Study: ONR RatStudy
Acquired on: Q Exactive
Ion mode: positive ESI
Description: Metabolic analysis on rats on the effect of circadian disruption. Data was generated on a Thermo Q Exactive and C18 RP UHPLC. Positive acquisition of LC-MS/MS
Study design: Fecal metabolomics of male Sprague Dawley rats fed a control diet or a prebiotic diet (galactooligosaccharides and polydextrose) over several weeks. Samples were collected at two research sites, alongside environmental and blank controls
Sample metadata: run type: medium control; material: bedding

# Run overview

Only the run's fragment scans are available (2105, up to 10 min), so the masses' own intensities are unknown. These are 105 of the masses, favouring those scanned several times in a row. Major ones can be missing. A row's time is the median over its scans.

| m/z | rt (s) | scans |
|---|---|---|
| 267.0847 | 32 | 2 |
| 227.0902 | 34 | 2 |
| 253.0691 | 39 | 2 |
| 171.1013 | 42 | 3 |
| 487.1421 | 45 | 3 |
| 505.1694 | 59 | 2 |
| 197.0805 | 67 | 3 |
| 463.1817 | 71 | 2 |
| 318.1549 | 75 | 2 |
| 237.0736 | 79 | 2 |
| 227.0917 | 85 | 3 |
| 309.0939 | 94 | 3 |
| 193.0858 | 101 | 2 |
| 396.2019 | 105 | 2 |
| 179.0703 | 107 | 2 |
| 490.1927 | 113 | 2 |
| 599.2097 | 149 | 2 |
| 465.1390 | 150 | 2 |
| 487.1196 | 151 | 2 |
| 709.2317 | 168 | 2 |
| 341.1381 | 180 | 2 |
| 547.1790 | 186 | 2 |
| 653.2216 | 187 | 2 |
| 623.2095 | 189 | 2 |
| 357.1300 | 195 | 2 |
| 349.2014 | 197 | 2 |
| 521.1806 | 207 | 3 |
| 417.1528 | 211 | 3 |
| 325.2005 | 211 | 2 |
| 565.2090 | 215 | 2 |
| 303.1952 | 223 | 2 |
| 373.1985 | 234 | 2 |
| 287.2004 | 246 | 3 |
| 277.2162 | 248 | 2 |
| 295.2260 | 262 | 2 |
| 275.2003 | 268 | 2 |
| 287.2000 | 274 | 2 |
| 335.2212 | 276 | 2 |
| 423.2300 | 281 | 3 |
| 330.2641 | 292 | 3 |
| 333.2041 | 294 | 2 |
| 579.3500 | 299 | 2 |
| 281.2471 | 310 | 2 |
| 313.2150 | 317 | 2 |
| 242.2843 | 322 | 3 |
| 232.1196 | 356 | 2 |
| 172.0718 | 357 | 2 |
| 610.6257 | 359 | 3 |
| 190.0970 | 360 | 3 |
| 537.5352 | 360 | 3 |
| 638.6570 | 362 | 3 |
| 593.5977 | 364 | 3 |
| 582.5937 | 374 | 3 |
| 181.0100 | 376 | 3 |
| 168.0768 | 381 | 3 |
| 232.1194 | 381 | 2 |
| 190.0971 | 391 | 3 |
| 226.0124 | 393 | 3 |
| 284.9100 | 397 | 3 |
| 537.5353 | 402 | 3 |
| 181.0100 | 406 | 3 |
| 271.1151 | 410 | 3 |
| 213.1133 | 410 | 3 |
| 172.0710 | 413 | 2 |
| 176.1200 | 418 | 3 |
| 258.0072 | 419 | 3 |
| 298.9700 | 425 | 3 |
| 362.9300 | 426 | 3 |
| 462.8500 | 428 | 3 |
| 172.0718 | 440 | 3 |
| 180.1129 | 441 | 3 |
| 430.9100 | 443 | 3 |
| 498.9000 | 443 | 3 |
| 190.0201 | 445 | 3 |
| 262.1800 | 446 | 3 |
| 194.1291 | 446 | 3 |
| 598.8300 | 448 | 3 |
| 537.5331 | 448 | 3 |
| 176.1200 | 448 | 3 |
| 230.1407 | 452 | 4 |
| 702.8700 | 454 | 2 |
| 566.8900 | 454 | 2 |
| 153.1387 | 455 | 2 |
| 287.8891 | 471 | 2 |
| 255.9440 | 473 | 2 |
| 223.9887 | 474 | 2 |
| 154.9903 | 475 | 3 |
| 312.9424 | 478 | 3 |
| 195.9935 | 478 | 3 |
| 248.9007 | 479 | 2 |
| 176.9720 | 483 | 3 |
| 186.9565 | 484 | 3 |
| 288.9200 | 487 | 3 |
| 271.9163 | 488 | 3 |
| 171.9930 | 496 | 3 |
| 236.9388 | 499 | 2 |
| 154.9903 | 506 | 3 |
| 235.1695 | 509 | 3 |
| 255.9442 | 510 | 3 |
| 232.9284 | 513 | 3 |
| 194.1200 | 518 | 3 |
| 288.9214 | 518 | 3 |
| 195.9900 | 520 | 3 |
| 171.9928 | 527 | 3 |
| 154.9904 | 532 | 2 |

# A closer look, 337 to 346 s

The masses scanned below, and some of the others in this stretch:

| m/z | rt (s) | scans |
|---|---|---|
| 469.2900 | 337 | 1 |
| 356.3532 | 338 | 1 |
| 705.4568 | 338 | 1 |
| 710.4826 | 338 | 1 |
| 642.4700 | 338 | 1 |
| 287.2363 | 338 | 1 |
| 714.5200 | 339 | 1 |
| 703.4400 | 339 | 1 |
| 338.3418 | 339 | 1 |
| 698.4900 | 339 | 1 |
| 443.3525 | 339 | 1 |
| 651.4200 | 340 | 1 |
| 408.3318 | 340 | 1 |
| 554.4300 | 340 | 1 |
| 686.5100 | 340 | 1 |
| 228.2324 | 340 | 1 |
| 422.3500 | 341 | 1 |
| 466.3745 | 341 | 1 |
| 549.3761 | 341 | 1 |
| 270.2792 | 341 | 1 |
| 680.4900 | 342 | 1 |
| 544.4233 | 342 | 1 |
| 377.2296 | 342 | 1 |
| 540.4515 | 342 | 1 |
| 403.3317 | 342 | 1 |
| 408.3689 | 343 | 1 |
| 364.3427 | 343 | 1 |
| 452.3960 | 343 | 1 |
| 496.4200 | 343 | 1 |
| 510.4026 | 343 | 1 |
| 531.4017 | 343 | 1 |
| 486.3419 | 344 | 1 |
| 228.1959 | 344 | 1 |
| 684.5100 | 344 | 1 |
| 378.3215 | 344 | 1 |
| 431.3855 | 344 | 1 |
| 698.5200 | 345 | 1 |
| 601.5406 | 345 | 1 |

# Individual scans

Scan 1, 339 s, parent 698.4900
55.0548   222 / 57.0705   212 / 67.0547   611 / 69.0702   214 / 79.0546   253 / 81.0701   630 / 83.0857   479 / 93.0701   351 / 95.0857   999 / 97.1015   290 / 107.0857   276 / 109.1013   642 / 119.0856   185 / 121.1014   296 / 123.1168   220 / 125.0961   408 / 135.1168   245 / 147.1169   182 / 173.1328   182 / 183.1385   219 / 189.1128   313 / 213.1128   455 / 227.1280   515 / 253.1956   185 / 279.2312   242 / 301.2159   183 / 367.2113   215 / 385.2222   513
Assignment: Low-mass fragments fit 173.1328 C13H17+, 147.1169 C11H15+, 135.1168 C10H15+, 123.1168 C9H15+, 121.1014 C9H13+, 119.0856 C9H11+, 109.1013 C8H13+, 107.0857 C8H11+, 97.1015 C7H13+, 95.0857 C7H11+, 93.0701 C7H9+, 83.0857 C6H11+, 81.0701 C6H9+, 79.0546 C6H7+, 69.0702 C5H9+, 67.0547 C5H7+, 57.0705 C4H9+, 55.0548 C4H7+.

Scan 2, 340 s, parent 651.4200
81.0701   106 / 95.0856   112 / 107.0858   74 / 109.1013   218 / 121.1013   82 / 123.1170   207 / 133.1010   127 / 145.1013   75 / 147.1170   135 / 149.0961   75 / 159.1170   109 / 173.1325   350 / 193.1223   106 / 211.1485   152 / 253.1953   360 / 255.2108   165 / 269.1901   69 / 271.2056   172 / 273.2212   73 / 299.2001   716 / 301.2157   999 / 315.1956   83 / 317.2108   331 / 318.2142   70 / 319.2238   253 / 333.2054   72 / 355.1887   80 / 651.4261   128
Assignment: Low-mass fragments fit 173.1325 C13H17+, 159.1170 C12H15+, 147.1170 C11H15+, 145.1013 C11H13+, 133.1010 C10H13+, 123.1170 C9H15+, 121.1013 C9H13+, 109.1013 C8H13+, 107.0858 C8H11+, 95.0856 C7H11+, 81.0701 C6H9+.

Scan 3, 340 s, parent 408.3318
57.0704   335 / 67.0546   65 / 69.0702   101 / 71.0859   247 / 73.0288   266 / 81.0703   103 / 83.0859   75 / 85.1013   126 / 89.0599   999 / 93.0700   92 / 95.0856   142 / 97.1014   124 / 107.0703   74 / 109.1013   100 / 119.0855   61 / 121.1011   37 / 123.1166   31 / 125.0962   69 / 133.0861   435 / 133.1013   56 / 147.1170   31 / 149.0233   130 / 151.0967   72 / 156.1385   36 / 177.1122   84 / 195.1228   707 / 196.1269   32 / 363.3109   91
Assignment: [M+NH4]+ of C21H42O6; a weak lead is 2-[2-[2-(2-dodecoxyethoxy)ethoxy]ethoxy]ethyl formate, CCCCCCCCCCCCOCCOCCOCCOCCOC=O or something close to it. Likely class: Carboxylic acids and derivatives.
Peak formulas, by exact mass: 363.3109 = C20H43O5+ loss of CH3NO; 195.1228 = C8H19O5+; 151.0967 = C6H15O4+; 133.1013 = C10H13+; 125.0962 = C8H13O+; 119.0855 = C9H11+; 109.1013 = C8H13+; 107.0703 = C4H11O3+; 97.1014 = C7H13+; 95.0856 = C7H11+; 93.0700 = C7H9+; 85.1013 = C6H13+; 83.0859 = C6H11+; 81.0703 = C6H9+; 73.0288 = C3H5O2+; 71.0859 = C5H11+; 69.0702 = C5H9+; 67.0546 = C5H7+; 57.0704 = C4H9+

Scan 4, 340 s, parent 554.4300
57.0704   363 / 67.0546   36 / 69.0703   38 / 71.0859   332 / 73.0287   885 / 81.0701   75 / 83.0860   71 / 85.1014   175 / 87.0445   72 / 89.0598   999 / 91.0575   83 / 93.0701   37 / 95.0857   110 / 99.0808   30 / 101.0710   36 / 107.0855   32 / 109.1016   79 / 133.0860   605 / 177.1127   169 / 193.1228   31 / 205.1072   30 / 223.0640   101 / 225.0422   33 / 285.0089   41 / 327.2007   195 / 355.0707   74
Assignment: Best ion formula, uncertain: C28H60NO9+. A better scan would help confirm this.
Ranked candidates for C28H56O9 [M+NH4]+: CCCCCCCCCCCCCC(=O)OCCOCCOCCOCCOCCOCCOCCO 11%; something else 89%
Peak formulas, by exact mass: 327.2007 = C14H31O8+; 177.1127 = C8H17O4+; 133.0860 = C6H13O3+; 109.1016 = C8H13+; 95.0857 = C7H11+; 89.0598 = C4H9O2+; 87.0445 = C4H7O2+; 85.1014 = C6H13+; 83.0860 = C6H11+; 81.0701 = C6H9+; 73.0287 = C3H5O2+; 71.0859 = C5H11+; 57.0704 = C4H9+

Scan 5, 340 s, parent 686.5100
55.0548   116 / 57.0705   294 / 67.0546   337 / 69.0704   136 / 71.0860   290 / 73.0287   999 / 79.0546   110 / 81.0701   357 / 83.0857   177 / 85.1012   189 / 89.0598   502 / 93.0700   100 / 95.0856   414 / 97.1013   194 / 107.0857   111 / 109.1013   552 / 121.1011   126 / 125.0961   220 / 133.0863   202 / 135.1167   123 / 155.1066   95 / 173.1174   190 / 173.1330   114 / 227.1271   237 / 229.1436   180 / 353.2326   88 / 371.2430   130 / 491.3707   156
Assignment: Best ion formula, uncertain: C38H70NO9+.

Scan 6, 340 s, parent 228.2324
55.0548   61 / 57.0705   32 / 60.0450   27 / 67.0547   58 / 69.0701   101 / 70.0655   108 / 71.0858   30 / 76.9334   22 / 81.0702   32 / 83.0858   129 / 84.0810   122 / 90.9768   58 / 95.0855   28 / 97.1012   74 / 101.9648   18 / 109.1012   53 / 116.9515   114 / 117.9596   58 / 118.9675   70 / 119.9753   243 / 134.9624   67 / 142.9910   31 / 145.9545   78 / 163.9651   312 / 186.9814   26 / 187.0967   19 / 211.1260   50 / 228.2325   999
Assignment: Best ion formula, uncertain: C14H30NO+. A better scan would help confirm this.

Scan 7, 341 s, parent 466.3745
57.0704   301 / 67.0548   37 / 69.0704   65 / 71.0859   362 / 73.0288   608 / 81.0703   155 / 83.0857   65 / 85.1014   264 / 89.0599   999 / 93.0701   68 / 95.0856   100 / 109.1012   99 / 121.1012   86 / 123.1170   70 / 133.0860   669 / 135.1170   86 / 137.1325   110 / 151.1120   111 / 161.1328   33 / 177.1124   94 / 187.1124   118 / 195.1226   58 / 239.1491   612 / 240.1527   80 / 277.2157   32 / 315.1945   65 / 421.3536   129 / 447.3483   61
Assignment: C24H52NO7+; most likely C24H48O7 as [M+NH4]+. No structure assigned. Likely class: Carboxylic acids and derivatives. A better scan would help confirm this.
Ranked candidates for C24H48O7 [M+NH4]+: CCCCCCCCCCCCCC(=O)OCCOCCOCCOCCOCCO 6%; CCCCCCCCCCCCCOCCOCCOCCOCCOCCOC=O (in silico) 5%; CCCCCCCCCCCCOCCOCCOCCOCCOCCOC(C)=O 3%; something else 86%
Peak formulas, by exact mass: 421.3536 = C23H49O6+ loss of CH3NO; 239.1491 = C10H23O6+; 195.1226 = C8H19O5+; 187.1124 = C13H15O+; 151.1120 = C10H15O+; 137.1325 = C10H17+; 135.1170 = C10H15+; 123.1170 = C9H15+; 121.1012 = C9H13+; 109.1012 = C8H13+; 95.0856 = C7H11+; 93.0701 = C7H9+; 85.1014 = C6H13+; 83.0857 = C6H11+; 81.0703 = C6H9+; 73.0288 = C3H5O2+; 71.0859 = C5H11+; 69.0704 = C5H9+; 57.0704 = C4H9+

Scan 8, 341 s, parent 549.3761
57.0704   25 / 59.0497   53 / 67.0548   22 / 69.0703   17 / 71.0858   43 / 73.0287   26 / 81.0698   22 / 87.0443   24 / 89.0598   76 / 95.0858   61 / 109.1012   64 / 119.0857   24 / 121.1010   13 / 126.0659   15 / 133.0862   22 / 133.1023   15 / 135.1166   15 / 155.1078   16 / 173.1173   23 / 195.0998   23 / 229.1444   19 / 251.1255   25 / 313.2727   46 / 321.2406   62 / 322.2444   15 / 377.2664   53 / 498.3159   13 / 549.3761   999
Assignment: Best ion formula, uncertain: C30H54NaO7+.
Peak formulas, by exact mass: 549.3761 = C30H54NaO7+ (precursor); 377.2664 = C21H38NaO4+ loss of C9H16O3; 321.2406 = C18H34NaO3+; 313.2727 = C19H37O3+; 251.1255 = C12H20NaO4+; 229.1444 = C12H21O4+; 195.0998 = C9H16NaO3+; 173.1173 = C9H17O3+; 155.1078 = C9H15O2+; 135.1166 = C10H15+; 133.1023 = C10H13+; 121.1010 = C9H13+; 119.0857 = C9H11+; 109.1012 = C8H13+; 95.0858 = C7H11+; 87.0443 = C4H7O2+; 81.0698 = C6H9+; 73.0287 = C3H5O2+; 71.0858 = C5H11+; 69.0703 = C5H9+; 67.0548 = C5H7+; 59.0497 = C3H7O+; 57.0704 = C4H9+

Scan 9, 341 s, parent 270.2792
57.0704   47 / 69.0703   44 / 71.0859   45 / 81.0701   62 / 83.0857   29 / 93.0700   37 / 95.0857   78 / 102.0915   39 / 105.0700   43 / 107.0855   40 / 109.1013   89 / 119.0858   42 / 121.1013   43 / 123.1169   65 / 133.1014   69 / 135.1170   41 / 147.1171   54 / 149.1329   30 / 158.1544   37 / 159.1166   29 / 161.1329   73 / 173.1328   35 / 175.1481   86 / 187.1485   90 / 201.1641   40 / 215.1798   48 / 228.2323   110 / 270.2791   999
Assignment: C17H36NO+; most likely C17H35NO as [M+H]+. No structure assigned. A better scan would help confirm this.
Peak formulas, by exact mass: 270.2791 = C17H36NO+ (precursor); 228.2323 = C14H30NO+ loss of C3H6; 158.1544 = C9H20NO+ loss of C8H16; 135.1170 = C10H15+; 123.1169 = C9H15+; 121.1013 = C9H13+; 109.1013 = C8H13+; 107.0855 = C8H11+; 102.0915 = C5H12NO+ loss of C12H24; 95.0857 = C7H11+; 93.0700 = C7H9+; 83.0857 = C6H11+ loss of C11H25NO; 81.0701 = C6H9+; 71.0859 = C5H11+ loss of C12H25NO; 69.0703 = C5H9+; 57.0704 = C4H9+

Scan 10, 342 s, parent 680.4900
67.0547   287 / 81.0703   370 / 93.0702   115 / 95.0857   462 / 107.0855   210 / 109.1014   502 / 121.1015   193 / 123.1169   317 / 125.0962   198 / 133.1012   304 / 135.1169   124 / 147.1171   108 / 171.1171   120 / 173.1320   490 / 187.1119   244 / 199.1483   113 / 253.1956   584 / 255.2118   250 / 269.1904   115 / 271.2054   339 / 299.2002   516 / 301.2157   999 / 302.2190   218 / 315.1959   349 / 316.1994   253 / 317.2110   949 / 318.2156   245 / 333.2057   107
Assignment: Best ion formula, uncertain: C42H66NO6+.
Peak formulas, by exact mass: 333.2057 = C20H29O4+; 317.2110 = C20H29O3+; 315.1959 = C20H27O3+; 301.2157 = C20H29O2+; 299.2002 = C20H27O2+; 271.2054 = C19H27O+; 269.1904 = C19H25O+; 255.2118 = C19H27+; 253.1956 = C19H25+; 199.1483 = C15H19+; 187.1119 = C13H15O+; 173.1320 = C13H17+; 171.1171 = C13H15+; 147.1171 = C11H15+; 135.1169 = C10H15+; 133.1012 = C10H13+; 125.0962 = C8H13O+; 123.1169 = C9H15+; 121.1015 = C9H13+; 109.1014 = C8H13+; 107.0855 = C8H11+; 95.0857 = C7H11+; 93.0702 = C7H9+; 81.0703 = C6H9+; 67.0547 = C5H7+

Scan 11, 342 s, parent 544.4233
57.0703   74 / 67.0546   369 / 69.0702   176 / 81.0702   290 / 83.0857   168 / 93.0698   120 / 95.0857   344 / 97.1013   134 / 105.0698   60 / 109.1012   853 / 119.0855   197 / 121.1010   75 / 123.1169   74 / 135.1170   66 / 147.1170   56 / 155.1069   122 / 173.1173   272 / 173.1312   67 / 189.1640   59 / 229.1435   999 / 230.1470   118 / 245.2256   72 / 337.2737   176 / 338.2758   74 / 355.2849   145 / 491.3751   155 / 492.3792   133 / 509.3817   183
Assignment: Best ion formula, uncertain: C30H58NO7+.
Peak formulas, by exact mass: 509.3817 = C30H53O6+ loss of H2O + NH3; 492.3792 = C30H52O5+•; 491.3751 = C30H51O5+ loss of 2 H2O + NH3; 355.2849 = C21H39O4+ loss of C9H19NO3; 337.2737 = C21H37O3+; 245.2256 = C18H29+; 229.1435 = C12H21O4+; 189.1640 = C14H21+; 173.1173 = C9H17O3+; 155.1069 = C9H15O2+; 147.1170 = C11H15+; 135.1170 = C10H15+; 123.1169 = C9H15+; 121.1010 = C9H13+; 119.0855 = C9H11+; 109.1012 = C8H13+; 105.0698 = C8H9+; 97.1013 = C7H13+; 95.0857 = C7H11+; 93.0698 = C7H9+; 83.0857 = C6H11+; 81.0702 = C6H9+; 69.0702 = C5H9+; 67.0546 = C5H7+; 57.0703 = C4H9+

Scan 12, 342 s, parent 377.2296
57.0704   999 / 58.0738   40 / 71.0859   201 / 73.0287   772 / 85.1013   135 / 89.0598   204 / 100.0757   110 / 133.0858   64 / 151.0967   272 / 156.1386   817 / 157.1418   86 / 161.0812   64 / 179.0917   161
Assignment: Low-mass fragments fit 89.0598 C4H9O2+, 85.1013 C6H13+, 73.0287 C3H5O2+, 71.0859 C5H11+, 57.0704 C4H9+. Possible markers: 89.0598 (polyethylene glycol unit). Tentative formulas, best first: C17H33N2O7+ 0.14.

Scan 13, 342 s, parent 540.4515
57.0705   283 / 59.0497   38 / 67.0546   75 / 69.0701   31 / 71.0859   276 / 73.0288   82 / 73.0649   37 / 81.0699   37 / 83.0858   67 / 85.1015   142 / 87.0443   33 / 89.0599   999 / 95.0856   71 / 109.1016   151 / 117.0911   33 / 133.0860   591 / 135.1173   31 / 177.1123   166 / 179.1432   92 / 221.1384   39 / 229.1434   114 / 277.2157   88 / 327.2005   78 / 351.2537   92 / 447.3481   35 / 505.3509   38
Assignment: C28H62NO8+; most likely C28H58O8 as [M+NH4]+. No structure assigned. Likely class: Organooxygen compounds.
Ranked candidates for C28H58O8 [M+NH4]+: CCCCCCCCCCCCCCOCCOCCOCCOCCOCCOCCOCCO 50%; something else 50%
Peak formulas, by exact mass: 327.2005 = C14H31O8+; 277.2157 = C18H29O2+; 229.1434 = C12H21O4+; 179.1432 = C12H19O+; 109.1016 = C8H13+; 95.0856 = C7H11+; 85.1015 = C6H13+; 83.0858 = C6H11+; 73.0288 = C3H5O2+; 71.0859 = C5H11+; 67.0546 = C5H7+; 57.0705 = C4H9+

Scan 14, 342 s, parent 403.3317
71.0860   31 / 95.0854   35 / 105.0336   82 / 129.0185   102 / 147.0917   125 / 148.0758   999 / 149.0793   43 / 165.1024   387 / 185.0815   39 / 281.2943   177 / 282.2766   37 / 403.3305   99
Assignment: C25H43N2O2+; most likely C25H42N2O2 as [M+H]+. No structure assigned. Likely class: Benzene and substituted derivatives.
Peak formulas, by exact mass: 403.3305 = C25H43N2O2+ (precursor); 281.2943 = C18H37N2+ loss of C7H6O2; 165.1024 = C9H13N2O+; 148.0758 = C9H10NO+; 147.0917 = C9H11N2+; 105.0336 = C7H5O+

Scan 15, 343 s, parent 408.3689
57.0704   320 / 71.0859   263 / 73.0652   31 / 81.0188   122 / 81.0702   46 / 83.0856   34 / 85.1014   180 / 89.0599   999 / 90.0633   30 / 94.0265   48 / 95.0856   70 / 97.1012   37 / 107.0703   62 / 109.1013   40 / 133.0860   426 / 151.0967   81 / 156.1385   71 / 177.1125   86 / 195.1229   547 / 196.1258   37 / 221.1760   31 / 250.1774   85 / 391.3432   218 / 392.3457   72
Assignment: [M+NH4]+ of C22H46O5; a weak lead is 2-[2-[2-(2-tetradecoxyethoxy)ethoxy]ethoxy]ethanol, CCCCCCCCCCCCCCOCCOCCOCCOCCO or something close to it. Likely class: Organooxygen compounds.
Peak formulas, by exact mass: 391.3432 = C22H47O5+ loss of NH3; 195.1229 = C8H19O5+; 156.1385 = C9H18NO+; 151.0967 = C6H15O4+; 109.1013 = C8H13+; 107.0703 = C4H11O3+; 95.0856 = C7H11+; 85.1014 = C6H13+; 81.0702 = C6H9+; 71.0859 = C5H11+; 57.0704 = C4H9+

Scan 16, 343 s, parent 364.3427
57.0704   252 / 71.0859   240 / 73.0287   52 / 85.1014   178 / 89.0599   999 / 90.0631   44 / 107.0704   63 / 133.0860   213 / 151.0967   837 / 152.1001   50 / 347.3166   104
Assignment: [M+NH4]+ of C20H42O4; probably 2-[2-(2-tetradecoxyethoxy)ethoxy]ethanol, CCCCCCCCCCCCCCOCCOCCOCCO or a near isomer. Likely class: Organooxygen compounds.
Peak formulas, by exact mass: 347.3166 = C20H43O4+ loss of NH3; 151.0967 = C6H15O4+; 107.0704 = C4H11O3+; 85.1014 = C6H13+; 73.0287 = C3H5O2+; 71.0859 = C5H11+; 57.0704 = C4H9+

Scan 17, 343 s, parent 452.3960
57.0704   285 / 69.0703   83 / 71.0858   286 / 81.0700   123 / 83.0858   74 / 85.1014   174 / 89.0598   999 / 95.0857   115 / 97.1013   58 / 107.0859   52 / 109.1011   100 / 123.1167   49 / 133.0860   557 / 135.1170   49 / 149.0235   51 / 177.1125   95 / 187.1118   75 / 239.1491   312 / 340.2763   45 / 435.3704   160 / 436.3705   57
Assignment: [M+NH4]+ of C24H50O6; a weak lead is CCCCCCCCCCCCCCOCCOCCOCCOCCOCCO or something close to it. Likely class: Organooxygen compounds.
Peak formulas, by exact mass: 435.3704 = C24H51O6+ loss of NH3; 239.1491 = C10H23O6+; 135.1170 = C10H15+; 123.1167 = C9H15+; 109.1011 = C8H13+; 107.0859 = C8H11+; 97.1013 = C7H13+; 95.0857 = C7H11+; 85.1014 = C6H13+; 83.0858 = C6H11+; 81.0700 = C6H9+; 71.0858 = C5H11+; 69.0703 = C5H9+; 57.0704 = C4H9+

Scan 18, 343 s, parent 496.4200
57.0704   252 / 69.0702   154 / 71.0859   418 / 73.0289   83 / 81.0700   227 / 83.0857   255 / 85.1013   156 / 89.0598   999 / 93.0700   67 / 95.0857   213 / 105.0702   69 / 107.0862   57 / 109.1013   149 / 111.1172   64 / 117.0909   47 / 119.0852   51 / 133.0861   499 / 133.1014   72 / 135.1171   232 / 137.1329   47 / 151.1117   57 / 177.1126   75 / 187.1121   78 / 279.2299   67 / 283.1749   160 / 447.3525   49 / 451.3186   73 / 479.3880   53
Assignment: C26H58NO7+; most likely C26H54O7 as [M+NH4]+. No structure assigned. A better scan would help confirm this.
Ranked candidates for C26H54O7 [M+NH4]+: 3,6,9,12,15,18-Hexaoxadotriacontan-1-ol, CCCCCCCCCCCCCCOCCOCCOCCOCCOCCOCCO 28%; CCCCCCCCCCCCC(C)OCCOCCOCCOCCOCCOCCO (in silico) 5%; something else 67%
Peak formulas, by exact mass: 283.1749 = C12H27O7+; 187.1121 = C13H15O+; 151.1117 = C10H15O+; 137.1329 = C10H17+; 135.1171 = C10H15+; 133.1014 = C10H13+; 119.0852 = C9H11+; 117.0909 = C6H13O2+; 111.1172 = C8H15+; 109.1013 = C8H13+; 107.0862 = C8H11+; 105.0702 = C8H9+; 95.0857 = C7H11+; 93.0700 = C7H9+; 85.1013 = C6H13+; 83.0857 = C6H11+; 81.0700 = C6H9+; 73.0289 = C3H5O2+; 71.0859 = C5H11+; 69.0702 = C5H9+; 57.0704 = C4H9+

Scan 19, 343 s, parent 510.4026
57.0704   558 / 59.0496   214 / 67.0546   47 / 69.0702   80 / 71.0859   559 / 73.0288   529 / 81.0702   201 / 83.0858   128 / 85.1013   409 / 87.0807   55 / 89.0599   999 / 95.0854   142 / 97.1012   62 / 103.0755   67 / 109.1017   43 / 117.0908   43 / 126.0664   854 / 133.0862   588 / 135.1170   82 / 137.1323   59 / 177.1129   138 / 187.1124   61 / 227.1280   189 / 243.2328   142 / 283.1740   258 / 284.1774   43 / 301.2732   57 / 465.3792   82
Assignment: Best ion formula, uncertain: C26H56NO8+.
Peak formulas, by exact mass: 465.3792 = C25H53O7+ loss of CH3NO; 301.2732 = C18H37O3+; 283.1740 = C12H27O7+; 243.2328 = C15H31O2+; 227.1280 = C12H19O4+; 187.1124 = C13H15O+; 177.1129 = C8H17O4+; 137.1323 = C10H17+; 135.1170 = C10H15+; 133.0862 = C6H13O3+; 117.0908 = C6H13O2+; 109.1017 = C8H13+; 103.0755 = C5H11O2+; 97.1012 = C7H13+; 95.0854 = C7H11+; 89.0599 = C4H9O2+; 87.0807 = C5H11O+; 85.1013 = C6H13+; 83.0858 = C6H11+; 81.0702 = C6H9+; 73.0288 = C3H5O2+; 71.0859 = C5H11+; 69.0702 = C5H9+; 67.0546 = C5H7+; 59.0496 = C3H7O+; 57.0704 = C4H9+

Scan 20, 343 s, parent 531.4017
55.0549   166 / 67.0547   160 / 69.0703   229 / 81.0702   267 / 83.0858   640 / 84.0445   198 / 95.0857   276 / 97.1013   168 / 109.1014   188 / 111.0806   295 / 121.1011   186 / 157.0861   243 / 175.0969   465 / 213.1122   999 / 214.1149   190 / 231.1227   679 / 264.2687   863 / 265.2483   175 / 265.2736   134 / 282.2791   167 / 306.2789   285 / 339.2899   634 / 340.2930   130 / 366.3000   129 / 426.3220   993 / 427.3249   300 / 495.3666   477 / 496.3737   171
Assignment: Low-mass fragments fit 121.1011 C9H13+, 109.1014 C8H13+, 97.1013 C7H13+, 95.0857 C7H11+, 84.0445 C4H6NO+, 83.0858 C6H11+, 81.0702 C6H9+, 69.0703 C5H9+, 67.0547 C5H7+, 55.0549 C4H7+. Possible markers: 84.0445 (glutamate or glutamine fragment).

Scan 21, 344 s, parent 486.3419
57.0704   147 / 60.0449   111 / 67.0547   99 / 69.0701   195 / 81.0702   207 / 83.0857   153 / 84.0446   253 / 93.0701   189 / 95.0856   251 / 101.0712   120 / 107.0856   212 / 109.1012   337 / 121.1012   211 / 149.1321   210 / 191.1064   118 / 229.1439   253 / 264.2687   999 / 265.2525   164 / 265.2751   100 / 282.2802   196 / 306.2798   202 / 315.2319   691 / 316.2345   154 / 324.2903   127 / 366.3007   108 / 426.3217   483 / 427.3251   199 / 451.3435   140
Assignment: [M+H]+ of C26H47NO7; a weak lead is [(2S,3S,4R)-2-acetamido-3,4-diacetyloxyoctadecyl] acetate, CCCCCCCCCCCCCCC(OC(C)=O)C(OC(C)=O)C(COC(C)=O)NC(C)=O or something close to it. Likely class: Carboxylic acids and derivatives.
Ranked candidates for C26H47NO7 [M+H]+: [(2S,3S,4R)-2-acetamido-3,4-diacetyloxyoctadecyl] acetate, CCCCCCCCCCCCCCC(OC(C)=O)C(OC(C)=O)C(COC(C)=O)NC(C)=O 32%; CC(=O)NC(COC(C)=O)C(OC(C)=O)C(CCCCCCCCCCCC(C)C)OC(C)=O (in silico) 6%; something else 62%
Peak formulas, by exact mass: 426.3217 = C24H44NO5+ loss of C2H4O2; 366.3007 = C22H40NO3+ loss of C4H8O4; 324.2903 = C20H38NO2+ loss of C6H10O5; 306.2798 = C20H36NO+ loss of C6H12O6; 282.2802 = C18H36NO+; 265.2525 = C18H33O+; 264.2687 = C18H34N+; 229.1439 = C12H21O4+; 191.1064 = C12H15O2+; 149.1321 = C11H17+; 121.1012 = C9H13+; 109.1012 = C8H13+; 107.0856 = C8H11+; 95.0856 = C7H11+; 93.0701 = C7H9+; 84.0446 = C4H6NO+; 83.0857 = C6H11+; 81.0702 = C6H9+; 69.0701 = C5H9+; 67.0547 = C5H7+; 60.0449 = C2H6NO+; 57.0704 = C4H9+

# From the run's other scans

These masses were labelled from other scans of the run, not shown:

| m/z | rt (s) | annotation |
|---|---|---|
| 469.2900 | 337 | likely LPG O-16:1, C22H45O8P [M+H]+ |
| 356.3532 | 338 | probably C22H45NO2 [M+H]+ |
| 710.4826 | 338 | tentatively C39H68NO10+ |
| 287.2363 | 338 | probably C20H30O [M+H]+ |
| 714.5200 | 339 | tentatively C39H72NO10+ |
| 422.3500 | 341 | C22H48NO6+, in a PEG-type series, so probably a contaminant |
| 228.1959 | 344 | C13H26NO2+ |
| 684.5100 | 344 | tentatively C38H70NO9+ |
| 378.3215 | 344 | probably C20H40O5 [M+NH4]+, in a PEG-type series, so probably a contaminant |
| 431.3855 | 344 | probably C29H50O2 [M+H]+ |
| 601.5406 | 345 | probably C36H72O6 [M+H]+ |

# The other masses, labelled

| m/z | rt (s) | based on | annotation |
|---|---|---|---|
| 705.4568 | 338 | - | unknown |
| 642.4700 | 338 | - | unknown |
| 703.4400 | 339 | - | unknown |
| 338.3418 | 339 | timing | probably [M+H-H2O]+ of the molecule that gives 356.3532 (C22H45NO2) |
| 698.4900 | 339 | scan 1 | unknown |
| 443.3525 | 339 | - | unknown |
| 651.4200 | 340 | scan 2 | unknown |
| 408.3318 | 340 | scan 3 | tentatively 2-[2-[2-(2-dodecoxyethoxy)ethoxy]ethoxy]ethyl formate or an isomer, C21H42O6 [M+NH4]+, usually a lab contaminant |
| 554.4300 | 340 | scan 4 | tentatively C28H60NO9+, in a PEG-type series, so probably a contaminant |
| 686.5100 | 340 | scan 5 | perhaps an isotope peak of C38H70NO9+ |
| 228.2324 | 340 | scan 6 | tentatively C14H30NO+ |
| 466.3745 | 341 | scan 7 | probably C24H48O7 [M+NH4]+, in a PEG-type series, so probably a contaminant |
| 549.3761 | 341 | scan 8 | tentatively C30H54NaO7+ |
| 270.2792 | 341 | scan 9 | probably C17H35NO [M+H]+ |
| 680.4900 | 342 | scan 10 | tentatively C42H66NO6+ |
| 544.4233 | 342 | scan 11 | tentatively C30H58NO7+ |
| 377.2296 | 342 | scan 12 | unknown |
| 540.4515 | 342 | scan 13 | probably C28H58O8 [M+NH4]+ |
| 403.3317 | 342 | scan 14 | probably C25H42N2O2 [M+H]+ |
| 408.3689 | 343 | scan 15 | tentatively 2-[2-[2-(2-tetradecoxyethoxy)ethoxy]ethoxy]ethanol or an isomer, C22H46O5 [M+NH4]+, usually a lab contaminant |
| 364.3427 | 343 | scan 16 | likely 2-[2-(2-tetradecoxyethoxy)ethoxy]ethanol or an isomer, C20H42O4 [M+NH4]+, usually a lab contaminant |
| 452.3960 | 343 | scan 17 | tentatively CCCCCCCCCCCCCCOCCOCCOCCOCCOCCO or an isomer, C24H50O6 [M+NH4]+, usually a lab contaminant |
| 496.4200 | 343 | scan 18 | probably C26H54O7 [M+NH4]+ |
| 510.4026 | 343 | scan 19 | tentatively C26H56NO8+, in a PEG-type series, so probably a contaminant |
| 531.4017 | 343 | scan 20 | unknown |
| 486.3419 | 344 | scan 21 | tentatively [(2S,3S,4R)-2-acetamido-3,4-diacetyloxyoctadecyl] acetate or an isomer, C26H47NO7 [M+H]+ |
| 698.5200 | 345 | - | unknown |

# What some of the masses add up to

- At 338 s, 2 masses probably come from one molecule, C22H45NO2: 356.3532 [M+H]+ and 338.3418 [M+H-H2O]+.